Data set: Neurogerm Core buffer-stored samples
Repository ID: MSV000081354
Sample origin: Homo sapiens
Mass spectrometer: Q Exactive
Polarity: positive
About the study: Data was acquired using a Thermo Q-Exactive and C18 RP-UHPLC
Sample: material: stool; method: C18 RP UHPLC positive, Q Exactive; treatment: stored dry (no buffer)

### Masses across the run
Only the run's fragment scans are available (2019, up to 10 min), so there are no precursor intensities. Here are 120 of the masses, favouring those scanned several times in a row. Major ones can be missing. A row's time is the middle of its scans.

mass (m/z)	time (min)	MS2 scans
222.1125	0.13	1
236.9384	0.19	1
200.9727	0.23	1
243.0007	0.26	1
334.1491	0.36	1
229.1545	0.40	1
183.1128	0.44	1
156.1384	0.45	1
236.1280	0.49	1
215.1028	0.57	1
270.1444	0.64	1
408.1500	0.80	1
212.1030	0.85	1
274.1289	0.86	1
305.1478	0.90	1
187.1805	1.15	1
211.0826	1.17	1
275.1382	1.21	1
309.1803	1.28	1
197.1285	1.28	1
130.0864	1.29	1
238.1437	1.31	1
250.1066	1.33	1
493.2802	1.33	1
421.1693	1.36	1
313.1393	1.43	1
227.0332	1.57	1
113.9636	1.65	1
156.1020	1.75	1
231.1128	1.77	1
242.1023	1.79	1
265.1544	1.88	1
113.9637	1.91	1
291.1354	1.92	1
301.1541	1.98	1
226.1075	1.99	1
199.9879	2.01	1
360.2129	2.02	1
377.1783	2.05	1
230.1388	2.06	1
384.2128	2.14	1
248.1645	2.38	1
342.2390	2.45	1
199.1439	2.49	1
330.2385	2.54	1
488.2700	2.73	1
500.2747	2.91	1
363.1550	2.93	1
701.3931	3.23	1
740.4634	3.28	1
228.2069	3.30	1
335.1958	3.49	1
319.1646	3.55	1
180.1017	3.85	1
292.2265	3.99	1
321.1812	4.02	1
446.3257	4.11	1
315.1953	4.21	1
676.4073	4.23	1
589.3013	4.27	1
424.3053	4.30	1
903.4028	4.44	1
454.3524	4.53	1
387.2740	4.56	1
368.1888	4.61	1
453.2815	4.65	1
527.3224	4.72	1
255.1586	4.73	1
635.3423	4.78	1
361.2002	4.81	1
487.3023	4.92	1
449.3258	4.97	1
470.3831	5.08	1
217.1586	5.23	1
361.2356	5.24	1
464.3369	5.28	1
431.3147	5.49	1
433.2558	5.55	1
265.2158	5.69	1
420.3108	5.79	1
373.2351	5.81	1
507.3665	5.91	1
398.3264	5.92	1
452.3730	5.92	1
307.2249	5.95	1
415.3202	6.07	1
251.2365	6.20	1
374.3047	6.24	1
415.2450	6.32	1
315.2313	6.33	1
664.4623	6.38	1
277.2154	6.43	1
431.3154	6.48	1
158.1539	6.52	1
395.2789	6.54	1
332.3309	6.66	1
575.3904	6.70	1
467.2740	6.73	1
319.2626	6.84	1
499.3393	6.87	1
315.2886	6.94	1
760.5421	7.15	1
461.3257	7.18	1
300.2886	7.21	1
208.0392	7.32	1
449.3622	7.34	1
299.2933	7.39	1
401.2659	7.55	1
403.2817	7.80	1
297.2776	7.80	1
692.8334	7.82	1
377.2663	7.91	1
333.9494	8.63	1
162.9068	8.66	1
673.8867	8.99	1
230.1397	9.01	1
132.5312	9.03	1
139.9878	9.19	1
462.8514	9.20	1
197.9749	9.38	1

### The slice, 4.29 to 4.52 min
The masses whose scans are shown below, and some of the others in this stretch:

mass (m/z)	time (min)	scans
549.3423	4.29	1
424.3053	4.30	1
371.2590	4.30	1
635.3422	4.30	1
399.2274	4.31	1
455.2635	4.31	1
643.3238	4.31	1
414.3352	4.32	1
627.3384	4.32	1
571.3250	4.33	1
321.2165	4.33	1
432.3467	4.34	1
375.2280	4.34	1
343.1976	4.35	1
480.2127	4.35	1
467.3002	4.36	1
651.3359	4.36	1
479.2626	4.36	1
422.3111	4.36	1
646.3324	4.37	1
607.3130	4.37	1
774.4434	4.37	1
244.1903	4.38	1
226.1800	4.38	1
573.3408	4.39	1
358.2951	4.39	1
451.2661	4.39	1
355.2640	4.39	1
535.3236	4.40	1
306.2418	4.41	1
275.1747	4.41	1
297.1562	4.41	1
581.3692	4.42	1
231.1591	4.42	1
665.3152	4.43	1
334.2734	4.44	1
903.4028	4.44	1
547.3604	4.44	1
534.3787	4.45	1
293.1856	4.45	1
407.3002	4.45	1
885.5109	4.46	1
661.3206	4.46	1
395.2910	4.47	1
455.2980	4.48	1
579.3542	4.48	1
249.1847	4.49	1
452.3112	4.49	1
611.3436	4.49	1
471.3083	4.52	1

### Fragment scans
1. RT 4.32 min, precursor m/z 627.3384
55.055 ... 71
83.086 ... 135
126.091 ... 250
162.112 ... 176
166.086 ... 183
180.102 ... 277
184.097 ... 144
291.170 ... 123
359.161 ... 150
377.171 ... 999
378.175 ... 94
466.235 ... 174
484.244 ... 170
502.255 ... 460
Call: Likely formula C33H46N4O8 ([M+H]+, ion C33H47N4O8+). Confidence 0.93. Class: Tetrapyrroles and derivatives.
Peak assignments: m/z 55.055 C4H7+; m/z 83.086 C6H11+; m/z 126.091 C7H12NO+; m/z 162.112 C7H16NO3+; m/z 166.086 C9H12NO2+; m/z 180.102 C10H14NO2+; m/z 184.097 C9H14NO3+; m/z 291.170 C16H23N2O3+; m/z 359.161 C19H23N2O5+; m/z 377.171 C19H25N2O6+; m/z 466.235 C26H32N3O5+; m/z 484.244 C26H34N3O6+; m/z 502.255 C26H36N3O7+

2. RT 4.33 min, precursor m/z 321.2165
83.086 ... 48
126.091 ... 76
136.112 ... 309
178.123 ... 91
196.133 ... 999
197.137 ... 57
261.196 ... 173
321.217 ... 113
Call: Tentative composition C18H29N2O3+. Confidence 0.81.
Peak assignments: m/z 83.086 C6H11+; m/z 126.091 C7H12NO+; m/z 136.112 C9H14N+; m/z 178.123 C11H16NO+; m/z 196.133 C11H18NO2+; m/z 261.196 C16H25N2O+ (loss of C2H4O2); m/z 321.217 C18H29N2O3+ (precursor)

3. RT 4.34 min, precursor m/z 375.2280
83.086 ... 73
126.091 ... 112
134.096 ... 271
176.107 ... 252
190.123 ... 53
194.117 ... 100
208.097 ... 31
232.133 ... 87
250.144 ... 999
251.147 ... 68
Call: Candidate ion formulas, none certain: C21H31N2O4+, score 0.63. The first would be C21H30N2O4 as [M+H]+. Under C21H31N2O4+: assigned product ions: 250.144 C14H20NO3+, 232.133 C14H18NO2+, 194.117 C11H16NO2+, 190.123 C12H16NO+, 176.107 C11H14NO+, 134.096 C9H12N+, 126.091 C7H12NO+, 83.086 C6H11+. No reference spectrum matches.

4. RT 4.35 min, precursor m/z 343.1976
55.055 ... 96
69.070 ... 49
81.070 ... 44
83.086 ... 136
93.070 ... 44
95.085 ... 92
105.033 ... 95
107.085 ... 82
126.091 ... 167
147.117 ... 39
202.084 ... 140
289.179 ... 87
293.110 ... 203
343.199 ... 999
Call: Tentative composition C18H28N2NaO3+. This ion alone may not settle the call. Confidence 0.76.
Peak assignments: m/z 55.055 C4H7+; m/z 69.070 C5H9+; m/z 81.070 C6H9+; m/z 83.086 C6H11+; m/z 93.070 C7H9+; m/z 95.085 C7H11+; m/z 105.033 C7H5O+; m/z 107.085 C8H11+; m/z 126.091 C7H12NO+; m/z 147.117 C11H15+; m/z 202.084 C10H13NNaO2+; m/z 343.199 C18H28N2NaO3+ (precursor)

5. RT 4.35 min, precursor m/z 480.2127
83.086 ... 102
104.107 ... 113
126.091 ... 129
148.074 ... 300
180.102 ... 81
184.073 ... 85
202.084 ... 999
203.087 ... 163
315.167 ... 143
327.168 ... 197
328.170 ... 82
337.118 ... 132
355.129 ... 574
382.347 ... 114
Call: Tentative composition C26H30N3O6+. Confidence 0.57.
Peak assignments: m/z 83.086 C6H11+; m/z 104.107 C5H14NO+; m/z 126.091 C7H12NO+; m/z 180.102 C10H14NO2+; m/z 327.168 C16H25NO6+•; m/z 337.118 C19H17N2O4+; m/z 355.129 C19H19N2O5+

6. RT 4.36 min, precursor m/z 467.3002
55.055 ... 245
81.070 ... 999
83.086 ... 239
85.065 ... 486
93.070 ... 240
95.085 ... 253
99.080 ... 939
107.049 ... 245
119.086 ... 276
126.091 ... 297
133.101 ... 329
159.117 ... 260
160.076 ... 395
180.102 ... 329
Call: Tentative composition C26H43O7+. Confidence 0.81.
Peak assignments: m/z 55.055 C4H7+; m/z 81.070 C6H9+; m/z 83.086 C6H11+; m/z 85.065 C5H9O+; m/z 93.070 C7H9+; m/z 95.085 C7H11+; m/z 99.080 C6H11O+; m/z 107.049 C7H7O+; m/z 119.086 C9H11+; m/z 133.101 C10H13+; m/z 159.117 C12H15+

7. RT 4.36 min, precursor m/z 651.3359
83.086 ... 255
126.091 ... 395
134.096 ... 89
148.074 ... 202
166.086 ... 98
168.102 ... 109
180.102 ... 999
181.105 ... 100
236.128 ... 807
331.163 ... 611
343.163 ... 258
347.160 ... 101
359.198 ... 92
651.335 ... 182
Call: Low-mass fragments fit 134.096 C9H12N+, 83.086 C6H11+. Formula: undetermined. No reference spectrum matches.

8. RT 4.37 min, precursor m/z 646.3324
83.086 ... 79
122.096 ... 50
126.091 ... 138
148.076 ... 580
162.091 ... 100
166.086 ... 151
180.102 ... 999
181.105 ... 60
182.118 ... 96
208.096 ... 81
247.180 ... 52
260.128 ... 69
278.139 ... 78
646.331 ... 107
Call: Low-mass fragments fit 83.086 C6H11+. Candidate ion formulas, none certain: C33H48N3O10+, score 0.20. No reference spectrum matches.

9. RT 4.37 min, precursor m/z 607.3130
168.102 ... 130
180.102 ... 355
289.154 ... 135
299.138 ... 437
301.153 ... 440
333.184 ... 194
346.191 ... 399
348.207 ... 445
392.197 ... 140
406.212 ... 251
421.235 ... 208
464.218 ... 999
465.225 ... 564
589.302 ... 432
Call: Likely formula C33H42N4O7 ([M+H]+, ion C33H43N4O7+). Confidence 0.93. Class: Tetrapyrroles and derivatives.
Peak assignments: m/z 168.102 C9H14NO2+; m/z 180.102 C10H14NO2+; m/z 289.154 C16H21N2O3+; m/z 299.138 C17H19N2O3+; m/z 301.153 C17H21N2O3+; m/z 346.191 C22H24N3O+; m/z 348.207 C22H26N3O+; m/z 392.197 C23H26N3O3+; m/z 406.212 C24H28N3O3+; m/z 464.218 C26H30N3O5+; m/z 465.225 C28H33O6+; m/z 589.302 C33H41N4O6+ (loss of H2O)

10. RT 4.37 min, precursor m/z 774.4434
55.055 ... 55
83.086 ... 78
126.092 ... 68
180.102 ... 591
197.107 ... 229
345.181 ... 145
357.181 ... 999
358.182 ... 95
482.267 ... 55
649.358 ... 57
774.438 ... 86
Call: Low-mass fragments fit 126.092 C7H12NO+, 83.086 C6H11+, 55.055 C4H7+. Formula: undetermined. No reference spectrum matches.

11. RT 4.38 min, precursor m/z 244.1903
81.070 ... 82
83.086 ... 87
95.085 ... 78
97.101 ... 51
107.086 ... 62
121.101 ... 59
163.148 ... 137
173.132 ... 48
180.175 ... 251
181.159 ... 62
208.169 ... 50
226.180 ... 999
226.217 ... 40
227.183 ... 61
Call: Likely formula C13H25NO3 ([M+H]+, ion C13H26NO3+). Confidence 0.98. Class: Fatty Acyls.
Peak assignments: m/z 81.070 C6H9+; m/z 83.086 C6H11+; m/z 95.085 C7H11+; m/z 97.101 C7H13+; m/z 107.086 C8H11+; m/z 121.101 C9H13+; m/z 163.148 C12H19+; m/z 173.132 C13H17+; m/z 180.175 C12H22N+ (loss of CH2O2 + H2O); m/z 181.159 C12H21O+ (loss of CH5NO2); m/z 208.169 C13H22NO+ (loss of 2 H2O); m/z 226.180 C13H24NO2+ (loss of H2O)
Structure candidates for C13H25NO3 [M+H]+, most likely first: 13-amino-13-oxotridecanoic acid, NC(=O)CCCCCCCCCCCC(=O)O (in silico) 21%; none of these 79%

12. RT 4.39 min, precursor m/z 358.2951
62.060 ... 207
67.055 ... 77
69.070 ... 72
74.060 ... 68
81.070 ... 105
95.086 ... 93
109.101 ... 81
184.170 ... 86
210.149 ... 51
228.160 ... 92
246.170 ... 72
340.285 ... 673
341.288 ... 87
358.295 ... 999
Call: The ion is C20H40NO4+. Confidence 1.00.
Peak assignments: m/z 62.060 C2H8NO+; m/z 67.055 C5H7+; m/z 69.070 C5H9+; m/z 74.060 C3H8NO+; m/z 81.070 C6H9+; m/z 95.086 C7H11+; m/z 109.101 C8H13+; m/z 184.170 C11H22NO+; m/z 228.160 C12H22NO3+; m/z 246.170 C12H24NO4+; m/z 340.285 C20H38NO3+ (loss of H2O); m/z 358.295 C20H40NO4+ (precursor)

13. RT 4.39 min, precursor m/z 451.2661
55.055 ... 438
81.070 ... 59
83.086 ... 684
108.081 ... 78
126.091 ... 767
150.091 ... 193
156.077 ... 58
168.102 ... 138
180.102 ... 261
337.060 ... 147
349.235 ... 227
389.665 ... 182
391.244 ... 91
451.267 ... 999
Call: Tentative composition C23H40NaO7+. A better scan would help confirm this.

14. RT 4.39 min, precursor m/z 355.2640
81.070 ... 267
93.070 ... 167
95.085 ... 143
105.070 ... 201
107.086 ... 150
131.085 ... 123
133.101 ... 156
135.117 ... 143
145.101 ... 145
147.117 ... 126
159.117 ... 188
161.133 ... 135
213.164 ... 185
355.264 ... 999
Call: The ion is C24H35O2+. Confidence 1.00. Class: Steroids and steroid derivatives.
Peak assignments: m/z 81.070 C6H9+; m/z 93.070 C7H9+; m/z 95.085 C7H11+; m/z 105.070 C8H9+; m/z 107.086 C8H11+; m/z 131.085 C10H11+; m/z 133.101 C10H13+; m/z 135.117 C10H15+; m/z 145.101 C11H13+; m/z 147.117 C11H15+; m/z 159.117 C12H15+; m/z 161.133 C12H17+; m/z 213.164 C16H21+; m/z 355.264 C24H35O2+ (precursor)
Structure candidates for C24H38O4 [M+H-2H2O]+, most likely first: Apocholic acid, CC(CCC(=O)O)C1CCC2=C3CCC4CC(O)CCC4(C)C3CC(O)C21C 33%; CC(CCC(=O)O)C1CCC2C3C(O)CC4CCC=CC4(C)C3CC(O)C12C 11%; none of these 56%

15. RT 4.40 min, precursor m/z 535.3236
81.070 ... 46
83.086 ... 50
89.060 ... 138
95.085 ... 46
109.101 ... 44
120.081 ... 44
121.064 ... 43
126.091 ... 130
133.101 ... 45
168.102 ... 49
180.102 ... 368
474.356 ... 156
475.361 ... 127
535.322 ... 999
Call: Low-mass fragments fit 133.101 C10H13+, 120.081 C8H10N+, 109.101 C8H13+, 95.085 C7H11+, 89.060 C4H9O2+, 83.086 C6H11+, 81.070 C6H9+. Possible markers: 89.060 (polyethylene glycol unit). Formula: undetermined. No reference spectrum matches.

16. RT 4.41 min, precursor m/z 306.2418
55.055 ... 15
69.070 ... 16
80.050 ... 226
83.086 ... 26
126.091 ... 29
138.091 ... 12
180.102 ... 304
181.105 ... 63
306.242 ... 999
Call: The ion is C19H32NO2+. Confidence 1.00.
Peak assignments: m/z 55.055 C4H7+; m/z 69.070 C5H9+; m/z 80.050 C5H6N+; m/z 83.086 C6H11+; m/z 126.091 C7H12NO+; m/z 138.091 C8H12NO+; m/z 180.102 C10H14NO2+; m/z 306.242 C19H32NO2+ (precursor)
Structure candidates for C19H32NO2 [M]+, most likely first: 14-pyridin-1-ium-1-yltetradecanoic acid, O=C(O)CCCCCCCCCCCCC[n+]1ccccc1 27%; none of these 73%

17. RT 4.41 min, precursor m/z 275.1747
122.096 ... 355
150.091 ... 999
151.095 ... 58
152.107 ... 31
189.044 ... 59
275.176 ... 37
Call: The ion is C16H23N2O2+. This ion alone may not settle the call. Confidence 0.94.
Peak assignments: m/z 122.096 C8H12N+; m/z 150.091 C9H12NO+; m/z 275.176 C16H23N2O2+ (precursor)

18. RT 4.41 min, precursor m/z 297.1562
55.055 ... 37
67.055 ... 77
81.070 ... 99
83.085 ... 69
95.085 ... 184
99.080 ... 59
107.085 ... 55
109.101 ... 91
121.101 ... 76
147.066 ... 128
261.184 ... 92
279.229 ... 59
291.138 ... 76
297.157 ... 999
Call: Tentative composition C13H21N4O4+. The call may need more than this one scan. Confidence 0.53.
Peak assignments: m/z 55.055 C4H7+; m/z 67.055 C5H7+; m/z 81.070 C6H9+; m/z 83.085 C6H11+; m/z 95.085 C7H11+; m/z 99.080 C6H11O+; m/z 107.085 C8H11+; m/z 109.101 C8H13+; m/z 121.101 C9H13+; m/z 297.157 C13H21N4O4+ (precursor)

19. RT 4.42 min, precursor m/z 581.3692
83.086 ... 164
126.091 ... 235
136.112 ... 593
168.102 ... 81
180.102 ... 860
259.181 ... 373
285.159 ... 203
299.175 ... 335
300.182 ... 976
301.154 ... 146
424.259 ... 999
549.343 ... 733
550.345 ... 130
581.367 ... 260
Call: Mass differences fit CH4O to 549.343. Low-mass fragments fit 136.112 C9H14N+, 83.086 C6H11+. Formula: undetermined. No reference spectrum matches.

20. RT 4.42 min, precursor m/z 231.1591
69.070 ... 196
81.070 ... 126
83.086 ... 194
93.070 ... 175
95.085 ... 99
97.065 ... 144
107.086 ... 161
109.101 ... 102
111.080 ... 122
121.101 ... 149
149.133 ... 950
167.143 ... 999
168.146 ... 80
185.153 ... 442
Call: Likely formula C12H22O4 ([M+H]+, ion C12H23O4+). Confidence 1.00. Class: Fatty Acyls.
Peak assignments: m/z 69.070 C5H9+; m/z 81.070 C6H9+; m/z 83.086 C6H11+; m/z 93.070 C7H9+; m/z 95.085 C7H11+; m/z 97.065 C6H9O+; m/z 107.086 C8H11+; m/z 109.101 C8H13+; m/z 111.080 C7H11O+; m/z 121.101 C9H13+; m/z 149.133 C11H17+; m/z 167.143 C11H19O+ (loss of CH2O2 + H2O); m/z 185.153 C11H21O2+ (loss of CH2O2)
Structure candidates for C12H22O4 [M+H]+, most likely first: Dodecanedioic acid, O=C(O)CCCCCCCCCCC(=O)O 40%; none of these 60%

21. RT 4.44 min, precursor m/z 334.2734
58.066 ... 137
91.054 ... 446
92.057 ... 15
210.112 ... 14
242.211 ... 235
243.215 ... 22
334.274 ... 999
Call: Likely formula C21H36NO2 ([M]+, ion C21H36NO2+). Confidence 0.98. Class: Benzene and substituted derivatives.
Peak assignments: m/z 58.066 C3H8N+; m/z 91.054 C7H7+; m/z 242.211 C14H28NO2+ (loss of C7H8); m/z 334.274 C21H36NO2+ (precursor)
Structure candidates for C21H36NO2 [M]+, most likely first: C[N+](C)(CCCCCCCCCCCC(=O)O)Cc1ccccc1 (in silico) 20%; none of these 80%

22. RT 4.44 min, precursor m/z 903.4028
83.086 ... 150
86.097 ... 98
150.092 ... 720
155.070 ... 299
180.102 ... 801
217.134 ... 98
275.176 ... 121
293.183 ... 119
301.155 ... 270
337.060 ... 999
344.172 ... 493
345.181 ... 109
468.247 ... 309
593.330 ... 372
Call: Low-mass fragments fit 150.092 C9H12NO+, 86.097 C5H12N+, 83.086 C6H11+. Formula: undetermined. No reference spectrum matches.

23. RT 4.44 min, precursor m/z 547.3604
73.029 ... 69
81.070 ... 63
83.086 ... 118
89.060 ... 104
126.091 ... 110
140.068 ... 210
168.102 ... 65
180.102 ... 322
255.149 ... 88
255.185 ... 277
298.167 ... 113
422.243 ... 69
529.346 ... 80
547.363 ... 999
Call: Low-mass fragments fit 89.060 C4H9O2+, 83.086 C6H11+, 81.070 C6H9+, 73.029 C3H5O2+. Possible markers: 89.060 (polyethylene glycol unit). Formula: undetermined. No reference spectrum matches.

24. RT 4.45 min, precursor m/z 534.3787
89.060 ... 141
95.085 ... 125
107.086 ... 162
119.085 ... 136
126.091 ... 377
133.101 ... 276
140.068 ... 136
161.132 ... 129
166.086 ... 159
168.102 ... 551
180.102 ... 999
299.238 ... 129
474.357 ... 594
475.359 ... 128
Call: Tentative composition C31H52NO6+. Confidence 0.86.
Peak assignments: m/z 95.085 C7H11+; m/z 107.086 C8H11+; m/z 119.085 C9H11+; m/z 126.091 C7H12NO+; m/z 133.101 C10H13+; m/z 161.132 C12H17+; m/z 166.086 C9H12NO2+; m/z 168.102 C9H14NO2+; m/z 180.102 C10H14NO2+; m/z 299.238 C21H31O+; m/z 474.357 C29H48NO4+ (loss of C2H4O2)
Structure candidates for C31H48O6 [M+NH4]+, most likely first: Fusidic acid, CC(=O)OC1CC2(C)C(CC(O)C3C4(C)CCC(O)C(C)C4CCC32C)C1=C(CCC=C(C)C)C(=O)O 10%; Pseudolarolide C, COC(=O)CCC12CC13CCC1(C)C4C(C)CC5(CC(C)C(=O)O5)OC4CC1(C)C3CCC2C(C)(C)O 3%; none of these 87%

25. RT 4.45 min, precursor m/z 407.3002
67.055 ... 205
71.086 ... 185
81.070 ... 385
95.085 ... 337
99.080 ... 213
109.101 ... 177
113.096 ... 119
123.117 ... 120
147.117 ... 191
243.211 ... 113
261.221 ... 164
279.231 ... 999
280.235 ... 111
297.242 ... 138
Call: Likely formula C21H42O7 ([M+H]+, ion C21H43O7+). Confidence 0.76. Class: Fatty Acyls.
Peak assignments: m/z 67.055 C5H7+; m/z 71.086 C5H11+; m/z 81.070 C6H9+; m/z 95.085 C7H11+; m/z 99.080 C6H11O+; m/z 109.101 C8H13+; m/z 113.096 C7H13O+; m/z 123.117 C9H15+; m/z 147.117 C11H15+; m/z 243.211 C18H27+; m/z 261.221 C18H29O+; m/z 279.231 C18H31O2+; m/z 297.242 C18H33O3+

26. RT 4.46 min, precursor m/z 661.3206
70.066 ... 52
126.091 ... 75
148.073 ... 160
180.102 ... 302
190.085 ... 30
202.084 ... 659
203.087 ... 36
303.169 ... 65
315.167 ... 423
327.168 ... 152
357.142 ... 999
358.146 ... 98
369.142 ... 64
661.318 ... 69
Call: Likely formula C34H46N4O8 ([M+Na]+, ion C34H46N4NaO8+). Confidence 0.78. Class: Tetrapyrroles and derivatives.
Peak assignments: m/z 70.066 C4H8N+; m/z 126.091 C7H12NO+; m/z 148.073 C7H11NNaO+; m/z 180.102 C10H14NO2+; m/z 202.084 C10H13NNaO2+; m/z 661.318 C34H46N4NaO8+ (precursor)

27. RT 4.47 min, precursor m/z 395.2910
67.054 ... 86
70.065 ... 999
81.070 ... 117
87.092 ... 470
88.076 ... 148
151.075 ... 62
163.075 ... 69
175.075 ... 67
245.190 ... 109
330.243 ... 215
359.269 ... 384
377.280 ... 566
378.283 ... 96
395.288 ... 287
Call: Likely formula C22H38N2O4 ([M+H]+, ion C22H39N2O4+). Confidence 0.84.
Peak assignments: m/z 67.054 C5H7+; m/z 70.065 C4H8N+; m/z 81.070 C6H9+; m/z 87.092 C4H11N2+; m/z 88.076 C4H10NO+; m/z 151.075 C9H11O2+; m/z 163.075 C10H11O2+; m/z 175.075 C11H11O2+; m/z 245.190 C17H25O+; m/z 330.243 C21H32NO2+; m/z 359.269 C22H35N2O2+ (loss of 2 H2O); m/z 377.280 C22H37N2O3+ (loss of H2O); m/z 395.288 C22H39N2O4+ (precursor)

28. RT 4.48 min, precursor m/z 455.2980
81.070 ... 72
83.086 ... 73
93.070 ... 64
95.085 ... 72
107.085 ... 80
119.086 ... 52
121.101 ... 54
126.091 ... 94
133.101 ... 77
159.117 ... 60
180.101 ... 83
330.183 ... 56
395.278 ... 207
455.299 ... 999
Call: Tentative composition C23H44NaO7+. A better scan would help confirm this. Confidence 0.77.
Peak assignments: m/z 81.070 C6H9+; m/z 83.086 C6H11+; m/z 93.070 C7H9+; m/z 95.085 C7H11+; m/z 107.085 C8H11+; m/z 119.086 C9H11+; m/z 121.101 C9H13+; m/z 133.101 C10H13+; m/z 159.117 C12H15+; m/z 395.278 C21H40NaO5+ (loss of C2H4O2); m/z 455.299 C23H44NaO7+ (precursor)

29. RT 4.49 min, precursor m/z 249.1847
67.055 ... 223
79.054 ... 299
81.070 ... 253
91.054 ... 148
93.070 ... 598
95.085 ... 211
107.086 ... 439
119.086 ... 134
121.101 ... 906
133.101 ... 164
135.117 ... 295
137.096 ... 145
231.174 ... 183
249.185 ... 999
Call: The ion is C16H25O2+. Confidence 1.00.
Peak assignments: m/z 67.055 C5H7+; m/z 79.054 C6H7+; m/z 81.070 C6H9+; m/z 91.054 C7H7+; m/z 93.070 C7H9+; m/z 95.085 C7H11+; m/z 107.086 C8H11+; m/z 119.086 C9H11+; m/z 121.101 C9H13+; m/z 133.101 C10H13+; m/z 135.117 C10H15+; m/z 137.096 C9H13O+; m/z 231.174 C16H23O+ (loss of H2O); m/z 249.185 C16H25O2+ (precursor)

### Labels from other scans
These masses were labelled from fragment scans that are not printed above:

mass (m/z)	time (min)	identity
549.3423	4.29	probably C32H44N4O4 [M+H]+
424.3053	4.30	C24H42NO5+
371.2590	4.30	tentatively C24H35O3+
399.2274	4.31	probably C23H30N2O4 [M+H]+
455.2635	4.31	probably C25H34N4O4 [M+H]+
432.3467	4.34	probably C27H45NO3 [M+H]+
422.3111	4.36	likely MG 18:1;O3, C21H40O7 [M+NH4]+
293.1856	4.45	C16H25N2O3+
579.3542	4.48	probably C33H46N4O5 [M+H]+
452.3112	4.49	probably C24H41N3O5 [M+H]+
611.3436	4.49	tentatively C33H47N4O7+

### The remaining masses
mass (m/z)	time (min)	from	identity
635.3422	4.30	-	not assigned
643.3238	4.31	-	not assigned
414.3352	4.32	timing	probably [M+H-H2O]+ of the molecule that gives 432.3467 (C27H45NO3)
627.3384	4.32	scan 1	probably C33H46N4O8 [M+H]+
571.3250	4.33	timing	probably [M+Na]+ of the molecule that gives 549.3423 (C32H44N4O4)
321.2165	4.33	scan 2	tentatively C18H29N2O3+
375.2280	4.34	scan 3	not assigned
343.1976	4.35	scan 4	tentatively C18H28N2NaO3+
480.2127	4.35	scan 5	tentatively C26H30N3O6+
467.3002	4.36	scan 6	tentatively C26H43O7+
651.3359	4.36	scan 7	not assigned
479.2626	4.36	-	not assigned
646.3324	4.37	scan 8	not assigned
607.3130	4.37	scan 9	probably C33H42N4O7 [M+H]+
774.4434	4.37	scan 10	not assigned
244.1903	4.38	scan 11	probably C13H25NO3 [M+H]+
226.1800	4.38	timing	probably [M+H-H2O]+ of the molecule that gives 244.1903 (C13H25NO3)
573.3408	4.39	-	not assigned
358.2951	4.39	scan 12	C20H40NO4+
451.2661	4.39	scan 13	tentatively C23H40NaO7+
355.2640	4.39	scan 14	C24H35O2+
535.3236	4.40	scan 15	not assigned
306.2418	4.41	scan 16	C19H32NO2+
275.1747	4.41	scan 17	probably C16H23N2O2+
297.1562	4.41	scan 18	tentatively C13H21N4O4+
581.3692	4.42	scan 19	not assigned
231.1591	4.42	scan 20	probably C12H22O4 [M+H]+
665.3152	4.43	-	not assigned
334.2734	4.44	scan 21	probably C21H36NO2 [M]+
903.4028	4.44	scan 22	not assigned
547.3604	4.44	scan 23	not assigned
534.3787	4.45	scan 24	tentatively C31H52NO6+
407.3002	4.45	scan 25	probably C21H42O7 [M+H]+
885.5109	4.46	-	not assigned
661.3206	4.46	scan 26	probably C34H46N4O8 [M+Na]+
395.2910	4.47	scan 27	probably C22H38N2O4 [M+H]+
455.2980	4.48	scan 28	tentatively C23H44NaO7+
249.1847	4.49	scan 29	C16H25O2+
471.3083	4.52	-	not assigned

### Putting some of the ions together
- At 4.29 min, 2 masses probably come from one molecule, C32H44N4O4: 549.3423 [M+H]+ and 571.3250 [M+Na]+.
- At 4.34 min, 2 masses probably come from one molecule, C27H45NO3: 432.3467 [M+H]+ and 414.3352 [M+H-H2O]+.
- At 4.38 min, 2 masses probably come from one molecule, C13H25NO3: 244.1903 [M+H]+ and 226.1800 [M+H-H2O]+.